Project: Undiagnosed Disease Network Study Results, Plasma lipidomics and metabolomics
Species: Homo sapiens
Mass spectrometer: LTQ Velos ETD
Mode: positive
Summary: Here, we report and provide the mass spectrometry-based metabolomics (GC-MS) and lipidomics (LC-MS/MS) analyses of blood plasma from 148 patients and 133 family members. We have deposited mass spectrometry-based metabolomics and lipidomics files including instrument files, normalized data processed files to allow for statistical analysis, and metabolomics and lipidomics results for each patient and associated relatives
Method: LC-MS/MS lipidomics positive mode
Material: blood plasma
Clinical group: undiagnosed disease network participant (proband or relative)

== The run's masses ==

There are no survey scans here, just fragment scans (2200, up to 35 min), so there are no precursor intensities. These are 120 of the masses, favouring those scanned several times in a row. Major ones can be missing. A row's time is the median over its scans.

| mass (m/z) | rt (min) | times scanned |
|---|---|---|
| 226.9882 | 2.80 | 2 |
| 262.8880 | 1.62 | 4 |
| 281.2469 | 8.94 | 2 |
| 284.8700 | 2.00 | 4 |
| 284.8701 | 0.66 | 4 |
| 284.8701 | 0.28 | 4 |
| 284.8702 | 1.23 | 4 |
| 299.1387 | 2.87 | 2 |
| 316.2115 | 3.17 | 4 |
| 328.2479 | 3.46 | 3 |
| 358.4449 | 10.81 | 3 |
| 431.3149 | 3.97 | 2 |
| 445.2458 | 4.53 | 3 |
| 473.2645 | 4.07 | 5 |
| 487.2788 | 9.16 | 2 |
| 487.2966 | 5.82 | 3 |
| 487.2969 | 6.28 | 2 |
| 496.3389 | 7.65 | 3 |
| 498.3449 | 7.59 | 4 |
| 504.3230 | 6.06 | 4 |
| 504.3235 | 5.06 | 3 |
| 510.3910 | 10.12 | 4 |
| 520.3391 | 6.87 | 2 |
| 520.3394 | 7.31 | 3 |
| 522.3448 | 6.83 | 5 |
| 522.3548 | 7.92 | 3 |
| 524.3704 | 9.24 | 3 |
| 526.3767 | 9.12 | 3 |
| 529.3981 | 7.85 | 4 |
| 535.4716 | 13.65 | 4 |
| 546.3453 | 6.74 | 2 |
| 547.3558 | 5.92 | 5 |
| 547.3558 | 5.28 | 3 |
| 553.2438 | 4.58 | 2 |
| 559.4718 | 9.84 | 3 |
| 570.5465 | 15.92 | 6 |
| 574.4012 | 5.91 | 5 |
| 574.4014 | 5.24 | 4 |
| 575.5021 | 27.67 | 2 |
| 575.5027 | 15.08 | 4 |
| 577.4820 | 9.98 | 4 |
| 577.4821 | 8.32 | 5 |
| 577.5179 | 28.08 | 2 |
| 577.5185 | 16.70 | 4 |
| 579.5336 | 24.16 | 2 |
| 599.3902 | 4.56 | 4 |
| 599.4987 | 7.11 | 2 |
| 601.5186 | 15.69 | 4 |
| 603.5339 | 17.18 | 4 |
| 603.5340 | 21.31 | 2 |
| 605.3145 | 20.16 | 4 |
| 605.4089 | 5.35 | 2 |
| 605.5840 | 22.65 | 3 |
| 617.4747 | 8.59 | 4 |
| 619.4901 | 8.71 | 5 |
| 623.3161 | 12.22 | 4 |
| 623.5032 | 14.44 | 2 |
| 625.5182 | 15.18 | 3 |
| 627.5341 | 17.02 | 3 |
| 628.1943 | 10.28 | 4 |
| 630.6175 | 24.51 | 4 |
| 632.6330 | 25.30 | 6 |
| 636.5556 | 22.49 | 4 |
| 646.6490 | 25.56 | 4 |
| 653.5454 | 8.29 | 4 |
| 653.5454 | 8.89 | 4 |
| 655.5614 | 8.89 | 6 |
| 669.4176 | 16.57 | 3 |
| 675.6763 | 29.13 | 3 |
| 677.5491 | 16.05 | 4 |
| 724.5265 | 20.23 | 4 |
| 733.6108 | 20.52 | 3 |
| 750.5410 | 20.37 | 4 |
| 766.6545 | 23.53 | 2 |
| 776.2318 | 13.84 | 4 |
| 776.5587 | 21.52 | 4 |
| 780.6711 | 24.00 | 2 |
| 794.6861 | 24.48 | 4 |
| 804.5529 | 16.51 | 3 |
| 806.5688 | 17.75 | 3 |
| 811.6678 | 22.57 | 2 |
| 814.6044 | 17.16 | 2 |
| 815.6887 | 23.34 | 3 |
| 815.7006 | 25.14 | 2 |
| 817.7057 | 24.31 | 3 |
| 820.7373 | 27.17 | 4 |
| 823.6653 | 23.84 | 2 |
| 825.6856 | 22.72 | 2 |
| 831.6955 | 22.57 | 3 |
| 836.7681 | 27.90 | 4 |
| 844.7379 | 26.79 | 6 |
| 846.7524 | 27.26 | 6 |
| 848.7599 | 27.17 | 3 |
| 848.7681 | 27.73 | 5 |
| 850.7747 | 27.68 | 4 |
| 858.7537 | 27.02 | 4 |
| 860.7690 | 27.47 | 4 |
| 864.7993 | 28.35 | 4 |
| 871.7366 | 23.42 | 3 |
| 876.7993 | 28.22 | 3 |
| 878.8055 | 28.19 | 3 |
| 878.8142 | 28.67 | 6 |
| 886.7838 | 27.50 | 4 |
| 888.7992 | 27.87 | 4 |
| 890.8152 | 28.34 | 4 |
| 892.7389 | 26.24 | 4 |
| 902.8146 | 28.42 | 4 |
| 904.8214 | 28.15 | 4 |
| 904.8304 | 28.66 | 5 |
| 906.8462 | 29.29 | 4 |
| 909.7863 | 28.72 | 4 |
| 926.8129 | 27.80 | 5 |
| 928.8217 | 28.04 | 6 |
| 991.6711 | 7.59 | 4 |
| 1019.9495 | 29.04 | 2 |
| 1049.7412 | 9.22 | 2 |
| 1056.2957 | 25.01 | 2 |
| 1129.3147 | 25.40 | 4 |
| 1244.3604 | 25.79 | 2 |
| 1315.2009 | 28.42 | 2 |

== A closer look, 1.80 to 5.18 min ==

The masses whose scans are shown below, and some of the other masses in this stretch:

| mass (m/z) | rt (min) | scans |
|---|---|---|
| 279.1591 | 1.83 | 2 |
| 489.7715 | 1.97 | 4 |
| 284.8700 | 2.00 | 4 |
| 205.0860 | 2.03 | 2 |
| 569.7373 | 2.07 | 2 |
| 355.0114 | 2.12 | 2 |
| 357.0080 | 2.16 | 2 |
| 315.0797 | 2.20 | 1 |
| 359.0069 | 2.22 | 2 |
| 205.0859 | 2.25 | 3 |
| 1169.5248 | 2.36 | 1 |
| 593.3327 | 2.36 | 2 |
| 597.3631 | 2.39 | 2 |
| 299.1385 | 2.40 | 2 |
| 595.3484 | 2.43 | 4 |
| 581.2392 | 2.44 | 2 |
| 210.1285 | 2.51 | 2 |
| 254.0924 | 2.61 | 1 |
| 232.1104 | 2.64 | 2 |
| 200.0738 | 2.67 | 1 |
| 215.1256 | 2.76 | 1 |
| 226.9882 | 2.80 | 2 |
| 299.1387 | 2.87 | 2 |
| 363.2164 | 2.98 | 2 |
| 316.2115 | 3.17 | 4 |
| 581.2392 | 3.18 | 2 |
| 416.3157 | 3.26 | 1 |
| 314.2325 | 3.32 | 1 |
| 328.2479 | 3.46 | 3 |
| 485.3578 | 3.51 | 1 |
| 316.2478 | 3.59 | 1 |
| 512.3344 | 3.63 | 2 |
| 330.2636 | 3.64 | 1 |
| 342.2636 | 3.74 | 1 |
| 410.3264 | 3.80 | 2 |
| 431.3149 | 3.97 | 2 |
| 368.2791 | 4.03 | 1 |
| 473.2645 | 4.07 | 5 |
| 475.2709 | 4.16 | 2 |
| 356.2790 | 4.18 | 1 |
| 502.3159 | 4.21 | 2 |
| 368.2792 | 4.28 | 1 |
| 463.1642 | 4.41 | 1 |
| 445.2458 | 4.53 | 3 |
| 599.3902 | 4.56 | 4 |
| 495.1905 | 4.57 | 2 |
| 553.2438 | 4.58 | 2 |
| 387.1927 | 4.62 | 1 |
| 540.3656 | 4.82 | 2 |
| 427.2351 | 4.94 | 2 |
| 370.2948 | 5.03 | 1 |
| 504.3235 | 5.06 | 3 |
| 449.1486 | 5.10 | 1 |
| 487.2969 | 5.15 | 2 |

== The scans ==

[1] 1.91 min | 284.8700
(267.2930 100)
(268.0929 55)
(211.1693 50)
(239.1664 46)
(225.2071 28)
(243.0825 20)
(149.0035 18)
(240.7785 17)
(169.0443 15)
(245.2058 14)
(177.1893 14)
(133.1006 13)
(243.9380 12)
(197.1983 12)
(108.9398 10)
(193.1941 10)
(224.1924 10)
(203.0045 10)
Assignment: Reads as inorganic or metal-containing ion. This scan alone may not settle the call. Estimated probability 0.78.

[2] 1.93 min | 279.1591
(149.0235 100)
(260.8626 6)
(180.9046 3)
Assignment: C16H23O4+; most likely C16H22O4 as [M+H]+. No structure assigned. Estimated probability 0.87. Likely class: Benzene and substituted derivatives.
Peak formulas, by exact mass: 149.0235 = C8H5O3+

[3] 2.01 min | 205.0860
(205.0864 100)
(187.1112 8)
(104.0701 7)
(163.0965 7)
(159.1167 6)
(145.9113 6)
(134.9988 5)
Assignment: The ion is C12H13O3+. This scan alone may not settle the call.

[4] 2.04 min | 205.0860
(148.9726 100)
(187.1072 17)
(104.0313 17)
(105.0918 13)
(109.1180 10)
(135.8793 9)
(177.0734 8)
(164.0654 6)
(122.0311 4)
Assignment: Best ion formula, uncertain: C12H13O3+. This scan alone may not settle the call. Some main peaks are unassigned, so the spectrum may be mixed.

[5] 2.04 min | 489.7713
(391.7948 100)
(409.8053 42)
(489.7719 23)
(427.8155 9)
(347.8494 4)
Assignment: Reads as inorganic or metal-containing ion. Estimated probability 0.80.

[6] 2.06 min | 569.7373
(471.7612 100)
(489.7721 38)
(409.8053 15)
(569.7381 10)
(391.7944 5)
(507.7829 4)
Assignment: Reads as inorganic or metal-containing ion. Estimated probability 0.80.

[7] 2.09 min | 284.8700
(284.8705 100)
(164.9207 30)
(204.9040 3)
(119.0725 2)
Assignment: Reads as inorganic or metal-containing ion. This scan alone may not settle the call. Estimated probability 0.78.

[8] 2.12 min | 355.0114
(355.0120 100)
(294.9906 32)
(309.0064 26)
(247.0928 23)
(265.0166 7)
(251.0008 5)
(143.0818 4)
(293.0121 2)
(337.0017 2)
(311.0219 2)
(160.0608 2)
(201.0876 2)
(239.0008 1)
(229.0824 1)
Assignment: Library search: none. No formula scored well. Losses from the precursor: CH2O2 to 309.0064, C2H4O2 to 294.9906. Fragments with one fitting formula: 143.0818 C6H11N2O2+.

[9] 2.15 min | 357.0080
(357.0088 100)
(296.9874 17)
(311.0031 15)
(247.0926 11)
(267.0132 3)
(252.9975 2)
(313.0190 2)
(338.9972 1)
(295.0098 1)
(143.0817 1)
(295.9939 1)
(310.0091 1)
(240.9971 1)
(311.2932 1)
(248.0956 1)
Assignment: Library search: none. No formula scored well. Losses from the precursor: CH2O2 to 311.0031, C2H4O2 to 296.9874. Fragments with one fitting formula: 143.0817 C6H11N2O2+.

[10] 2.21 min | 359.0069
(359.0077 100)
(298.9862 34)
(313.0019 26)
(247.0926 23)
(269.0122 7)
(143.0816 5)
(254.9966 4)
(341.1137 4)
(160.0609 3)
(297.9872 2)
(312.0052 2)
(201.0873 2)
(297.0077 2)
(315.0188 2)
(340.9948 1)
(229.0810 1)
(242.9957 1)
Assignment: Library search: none. No formula scored well. Losses from the precursor: CH2O2 to 313.0019, C2H4O2 to 298.9862. Fragments with one fitting formula: 143.0816 C6H11N2O2+.

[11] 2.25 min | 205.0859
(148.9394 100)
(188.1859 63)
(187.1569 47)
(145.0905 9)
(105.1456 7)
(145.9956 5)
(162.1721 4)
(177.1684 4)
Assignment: Best ion formula, uncertain: C12H13O3+. This scan alone may not settle the call. Some main peaks are unassigned, so the spectrum may be mixed.

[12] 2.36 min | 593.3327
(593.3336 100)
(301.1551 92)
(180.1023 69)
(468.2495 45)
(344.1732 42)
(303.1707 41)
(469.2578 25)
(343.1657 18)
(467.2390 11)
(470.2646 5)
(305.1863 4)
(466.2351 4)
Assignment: Tentatively Urobilinogen, CCC1=C(C)C(Cc2[nH]c(Cc3[nH]c(CC4NC(=O)C(C)=C4CC)c(C)c3CCC(=O)O)c(CCC(=O)O)c2C)NC1=O (C33H44N4O6, [M+H]+). Estimated probability 0.56. Likely class: Tetrapyrroles and derivatives.
Structure candidates for C33H44N4O6 [M+H]+, most likely first: Urobilinogen, CCC1=C(C)C(Cc2[nH]c(Cc3[nH]c(CC4NC(=O)C(C)=C4CC)c(C)c3CCC(=O)O)c(CCC(=O)O)c2C)NC1=O (56%); CCC=C(C)C(Cc1[nH]c(C=C2N=C(CC3NC(=O)C(C)=C3CC)C(C)=C2CCC(=O)O)c(CCC(=O)O)c1C)NC=O (5%); not listed (39%)
Peak formulas, by exact mass: 180.1023 = C10H14NO2+; 301.1551 = C17H21N2O3+; 303.1707 = C17H23N2O3+; 305.1863 = C17H25N2O3+; 343.1657 = C19H23N2O4+; 344.1732 = C19H24N2O4+•; 468.2495 = C26H34N3O5+; 469.2578 = C28H37O6+; 470.2646 = C26H36N3O5+; 593.3336 = precursor

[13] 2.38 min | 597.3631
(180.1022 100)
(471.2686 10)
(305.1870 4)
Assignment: Likely Stercobilinogen, CCC1C(=O)NC(Cc2[nH]c(Cc3[nH]c(CC4NC(=O)C(C)C4CC)c(C)c3CCC(=O)O)c(CCC(=O)O)c2C)C1C (C33H48N4O6, [M+H]+). Estimated probability 0.71. Likely class: Tetrapyrroles and derivatives.
Structure candidates for C33H48N4O6 [M+H]+, most likely first: Stercobilinogen, CCC1C(=O)NC(Cc2[nH]c(Cc3[nH]c(CC4NC(=O)C(C)C4CC)c(C)c3CCC(=O)O)c(CCC(=O)O)c2C)C1C (71%); not listed (29%)
Peak formulas, by exact mass: 180.1022 = C10H14NO2+; 305.1870 = C17H25N2O3+

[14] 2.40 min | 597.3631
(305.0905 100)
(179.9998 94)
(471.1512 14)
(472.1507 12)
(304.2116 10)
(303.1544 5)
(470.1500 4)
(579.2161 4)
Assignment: The ion is C33H49N4O6+. This scan alone may not settle the call. Some main peaks are unassigned, so the spectrum may be mixed.

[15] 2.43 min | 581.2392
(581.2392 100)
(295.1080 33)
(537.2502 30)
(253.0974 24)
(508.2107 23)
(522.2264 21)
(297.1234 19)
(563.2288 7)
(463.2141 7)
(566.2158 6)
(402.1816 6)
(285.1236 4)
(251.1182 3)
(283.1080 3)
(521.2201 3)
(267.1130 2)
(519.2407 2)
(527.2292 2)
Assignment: C33H33N4O6+; most likely C33H32N4O6 as [M+H]+. No structure assigned. Estimated probability 0.75. Likely class: Tetrapyrroles and derivatives.
Peak formulas, by exact mass: 251.1182 = C16H15N2O+; 253.0974 = C15H13N2O2+; 267.1130 = C16H15N2O2+; 283.1080 = C16H15N2O3+; 285.1236 = C16H17N2O3+; 295.1080 = C17H15N2O3+; 297.1234 = C17H17N2O3+; 402.1816 = C24H24N3O3+; 463.2141 = C29H27N4O2+; 519.2407 = C32H31N4O3+ (loss of CH2O3); 527.2292 = C30H31N4O5+ (loss of C3H2O); 537.2502 = C32H33N4O4+ (loss of CO2); 563.2288 = C33H31N4O5+ (loss of H2O); 566.2158 = C32H30N4O6+•; 581.2392 = precursor

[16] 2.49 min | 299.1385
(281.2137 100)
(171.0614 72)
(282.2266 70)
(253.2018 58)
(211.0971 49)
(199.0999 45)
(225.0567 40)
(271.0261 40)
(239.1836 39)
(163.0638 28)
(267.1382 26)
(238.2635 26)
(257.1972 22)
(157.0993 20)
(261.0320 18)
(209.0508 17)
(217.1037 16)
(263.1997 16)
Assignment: Best ion formula, uncertain: C17H19N2O3+. This scan alone may not settle the call. Some main peaks are unassigned, so the spectrum may be mixed.

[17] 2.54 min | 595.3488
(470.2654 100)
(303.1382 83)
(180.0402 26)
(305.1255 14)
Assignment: Best ion formula, uncertain: C33H47N4O6+. Estimated probability 0.50.
Peak formulas, by exact mass: 180.0402 = C7H6N3O3+; 303.1382 = C21H19O2+; 305.1255 = C14H17N4O4+; 470.2654 = C26H36N3O5+

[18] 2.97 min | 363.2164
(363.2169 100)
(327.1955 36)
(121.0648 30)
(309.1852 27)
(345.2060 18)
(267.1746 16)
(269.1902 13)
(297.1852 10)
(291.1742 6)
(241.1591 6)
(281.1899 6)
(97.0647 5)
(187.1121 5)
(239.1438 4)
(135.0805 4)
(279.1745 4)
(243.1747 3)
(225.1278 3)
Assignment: Putatively Hydrocortisone (C21H30O5, [M+H]+): CC12CCC(=O)C=C1CCC1C2C(O)CC2(C)C1CCC2(O)C(=O)CO. Belongs to Lipids and lipid-like molecules / Steroids and steroid derivatives.
Peak formulas, by exact mass: 97.0647 = C6H9O+; 121.0648 = C8H9O+; 135.0805 = C9H11O+; 187.1121 = C13H15O+; 241.1591 = C17H21O+; 243.1747 = C17H23O+; 267.1746 = C19H23O+; 269.1902 = C19H25O+ (loss of C2H6O4); 279.1745 = C20H23O+; 281.1899 = C20H25O+; 291.1742 = C21H23O+; 297.1852 = C20H25O2+; 309.1852 = C21H25O2+ (loss of 3 H2O); 327.1955 = C21H27O3+ (loss of 2 H2O); 345.2060 = C21H29O4+ (loss of H2O); 363.2169 = precursor

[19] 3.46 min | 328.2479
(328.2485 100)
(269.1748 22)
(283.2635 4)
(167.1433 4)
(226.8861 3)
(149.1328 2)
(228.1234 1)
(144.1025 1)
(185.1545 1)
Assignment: The ion is C18H34NO4+. Estimated probability 1.00. Likely class: Fatty Acyls.
Peak formulas, by exact mass: 144.1025 = C7H14NO2+; 149.1328 = C11H17+; 167.1433 = C11H19O+; 228.1234 = C11H18NO4+; 269.1748 = C15H25O4+ (loss of C3H9N); 328.2485 = precursor

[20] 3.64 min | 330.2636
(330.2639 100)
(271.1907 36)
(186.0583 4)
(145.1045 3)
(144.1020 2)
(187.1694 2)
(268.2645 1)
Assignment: The ion is C18H36NO4+. Estimated probability 0.95.
Peak formulas, by exact mass: 144.1020 = C7H14NO2+; 187.1694 = C11H23O2+; 271.1907 = C15H27O4+ (loss of C3H9N); 330.2639 = precursor

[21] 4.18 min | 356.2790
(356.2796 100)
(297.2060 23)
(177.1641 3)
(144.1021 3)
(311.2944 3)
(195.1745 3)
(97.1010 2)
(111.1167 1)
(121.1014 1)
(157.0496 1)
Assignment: The ion is C20H38NO4+. Estimated probability 0.98. Likely class: Fatty Acyls.
Peak formulas, by exact mass: 97.1010 = C7H13+; 111.1167 = C8H15+; 121.1014 = C9H13+; 144.1021 = C7H14NO2+; 177.1641 = C13H21+; 195.1745 = C13H23O+; 297.2060 = C17H29O4+ (loss of C3H9N); 356.2796 = precursor

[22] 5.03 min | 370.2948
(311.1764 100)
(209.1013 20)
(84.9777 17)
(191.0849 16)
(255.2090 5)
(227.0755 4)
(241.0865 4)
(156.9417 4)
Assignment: Best ion formula, uncertain: C21H40NO4+. This scan alone may not settle the call. Some main peaks are unassigned, so the spectrum may be mixed.

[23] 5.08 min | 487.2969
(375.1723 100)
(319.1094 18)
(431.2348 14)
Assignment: Tentatively CC(C)(C)c1cc2c(c(C(C)(C)C)c1)OP(=O)(O)Oc1c(cc(C(C)(C)C)cc1C(C)(C)C)C2 (C29H43O4P, [M+H]+). Estimated probability 0.53. Likely class: Organic phosphoric acids and derivatives.
Structure candidates for C29H43O4P [M+H]+, most likely first: CC(C)(C)c1cc2c(c(C(C)(C)C)c1)OP(=O)(O)Oc1c(cc(C(C)(C)C)cc1C(C)(C)C)C2 (53%); CC(C)(C)c1ccc2c(C(C)(C)C)c1Cc1c(C(C)(C)C)ccc(c1C(C)(C)C)OP(=O)(O)O2 (4%); COP1(=O)Oc2c(cc(C(C)(C)C)cc2C(C)(C)C)-c2cc(C(C)(C)C)cc(C(C)(C)C)c2O1 (4%); CC(C)(C)c1cc2c(c(C(C)(C)C)c1)Cc1c(cc(C(C)(C)C)cc1C(C)(C)C)OP(=O)(O)O2 (4%); not listed (35%)
Peak formulas, by exact mass: 319.1094 = C17H20O4P+; 375.1723 = C21H28O4P+; 431.2348 = C25H36O4P+ (loss of C4H8)

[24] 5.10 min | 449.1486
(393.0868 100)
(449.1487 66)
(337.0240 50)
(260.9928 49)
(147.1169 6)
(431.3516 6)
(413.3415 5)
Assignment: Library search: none. Formula candidates: C20H25N4O6S+, score 0.36. Losses from the precursor: C4H8 to 393.0868. Fragments with one fitting formula: 147.1169 C11H15+.

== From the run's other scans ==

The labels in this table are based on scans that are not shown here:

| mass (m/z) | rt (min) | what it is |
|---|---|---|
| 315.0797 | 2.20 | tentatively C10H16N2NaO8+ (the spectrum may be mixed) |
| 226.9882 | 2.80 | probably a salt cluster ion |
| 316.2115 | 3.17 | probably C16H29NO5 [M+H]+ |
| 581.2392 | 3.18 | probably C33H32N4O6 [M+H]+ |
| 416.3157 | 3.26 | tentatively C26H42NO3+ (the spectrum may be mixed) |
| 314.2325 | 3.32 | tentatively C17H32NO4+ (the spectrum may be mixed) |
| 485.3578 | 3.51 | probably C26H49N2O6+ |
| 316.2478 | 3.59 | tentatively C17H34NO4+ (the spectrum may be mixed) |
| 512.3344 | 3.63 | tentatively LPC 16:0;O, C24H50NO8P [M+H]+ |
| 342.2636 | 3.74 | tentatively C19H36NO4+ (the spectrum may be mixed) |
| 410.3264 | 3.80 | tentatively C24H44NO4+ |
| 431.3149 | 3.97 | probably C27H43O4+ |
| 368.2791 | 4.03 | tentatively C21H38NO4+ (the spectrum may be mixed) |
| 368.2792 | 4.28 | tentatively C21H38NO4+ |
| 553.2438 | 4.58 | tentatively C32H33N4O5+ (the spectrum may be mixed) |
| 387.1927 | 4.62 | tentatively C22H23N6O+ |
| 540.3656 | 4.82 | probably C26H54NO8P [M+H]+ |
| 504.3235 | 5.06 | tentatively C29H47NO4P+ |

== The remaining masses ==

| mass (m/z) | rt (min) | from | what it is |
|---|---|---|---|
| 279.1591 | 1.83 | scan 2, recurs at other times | probably C16H22O4 [M+H]+ (perhaps background, or a peak's tail) |
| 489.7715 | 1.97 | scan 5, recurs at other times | probably an inorganic or metal-containing ion (perhaps background, or a peak's tail) |
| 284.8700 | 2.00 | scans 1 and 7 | probably an inorganic or metal-containing ion |
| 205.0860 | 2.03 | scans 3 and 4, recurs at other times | probably C12H13O3+ (perhaps background, or a peak's tail) |
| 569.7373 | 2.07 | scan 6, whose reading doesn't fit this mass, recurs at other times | unlabelled (perhaps background, or a peak's tail) |
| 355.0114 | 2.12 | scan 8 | unlabelled |
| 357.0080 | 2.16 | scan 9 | unlabelled |
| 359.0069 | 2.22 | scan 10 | unlabelled |
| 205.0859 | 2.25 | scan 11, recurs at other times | tentatively C12H13O3+ (the spectrum may be mixed) (perhaps background, or a peak's tail) |
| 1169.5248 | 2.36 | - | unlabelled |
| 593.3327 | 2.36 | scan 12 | tentatively Urobilinogen, C33H44N4O6 [M+H]+ |
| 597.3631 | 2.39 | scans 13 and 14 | likely Stercobilinogen, C33H48N4O6 [M+H]+ |
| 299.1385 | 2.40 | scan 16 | tentatively C17H19N2O3+ (the spectrum may be mixed) |
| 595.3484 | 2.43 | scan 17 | tentatively C33H47N4O6+ |
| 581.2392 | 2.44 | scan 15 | probably C33H32N4O6 [M+H]+ |
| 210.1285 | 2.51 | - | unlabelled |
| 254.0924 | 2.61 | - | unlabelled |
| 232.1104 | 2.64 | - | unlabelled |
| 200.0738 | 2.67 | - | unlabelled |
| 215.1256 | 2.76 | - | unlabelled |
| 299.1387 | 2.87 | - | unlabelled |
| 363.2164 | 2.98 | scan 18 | putatively Hydrocortisone, C21H30O5 [M+H]+ |
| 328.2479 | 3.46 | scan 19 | C18H34NO4+ |
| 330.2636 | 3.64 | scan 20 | C18H36NO4+ |
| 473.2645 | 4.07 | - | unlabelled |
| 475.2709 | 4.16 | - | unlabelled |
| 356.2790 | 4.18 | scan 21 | C20H38NO4+ |
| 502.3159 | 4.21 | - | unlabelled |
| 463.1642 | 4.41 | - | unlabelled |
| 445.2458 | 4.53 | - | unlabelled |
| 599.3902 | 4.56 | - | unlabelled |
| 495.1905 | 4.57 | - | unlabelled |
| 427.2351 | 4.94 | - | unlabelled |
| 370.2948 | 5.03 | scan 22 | tentatively C21H40NO4+ (the spectrum may be mixed) |
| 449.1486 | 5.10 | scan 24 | unlabelled |
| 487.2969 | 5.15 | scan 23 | tentatively CC(C)(C)c1cc2c(c(C(C)(C)C)c1)OP(=O)(O)Oc1c(cc(C(C)(C)C)cc1C(C)(C)C)C2, C29H43O4P [M+H]+, usually a lab contaminant |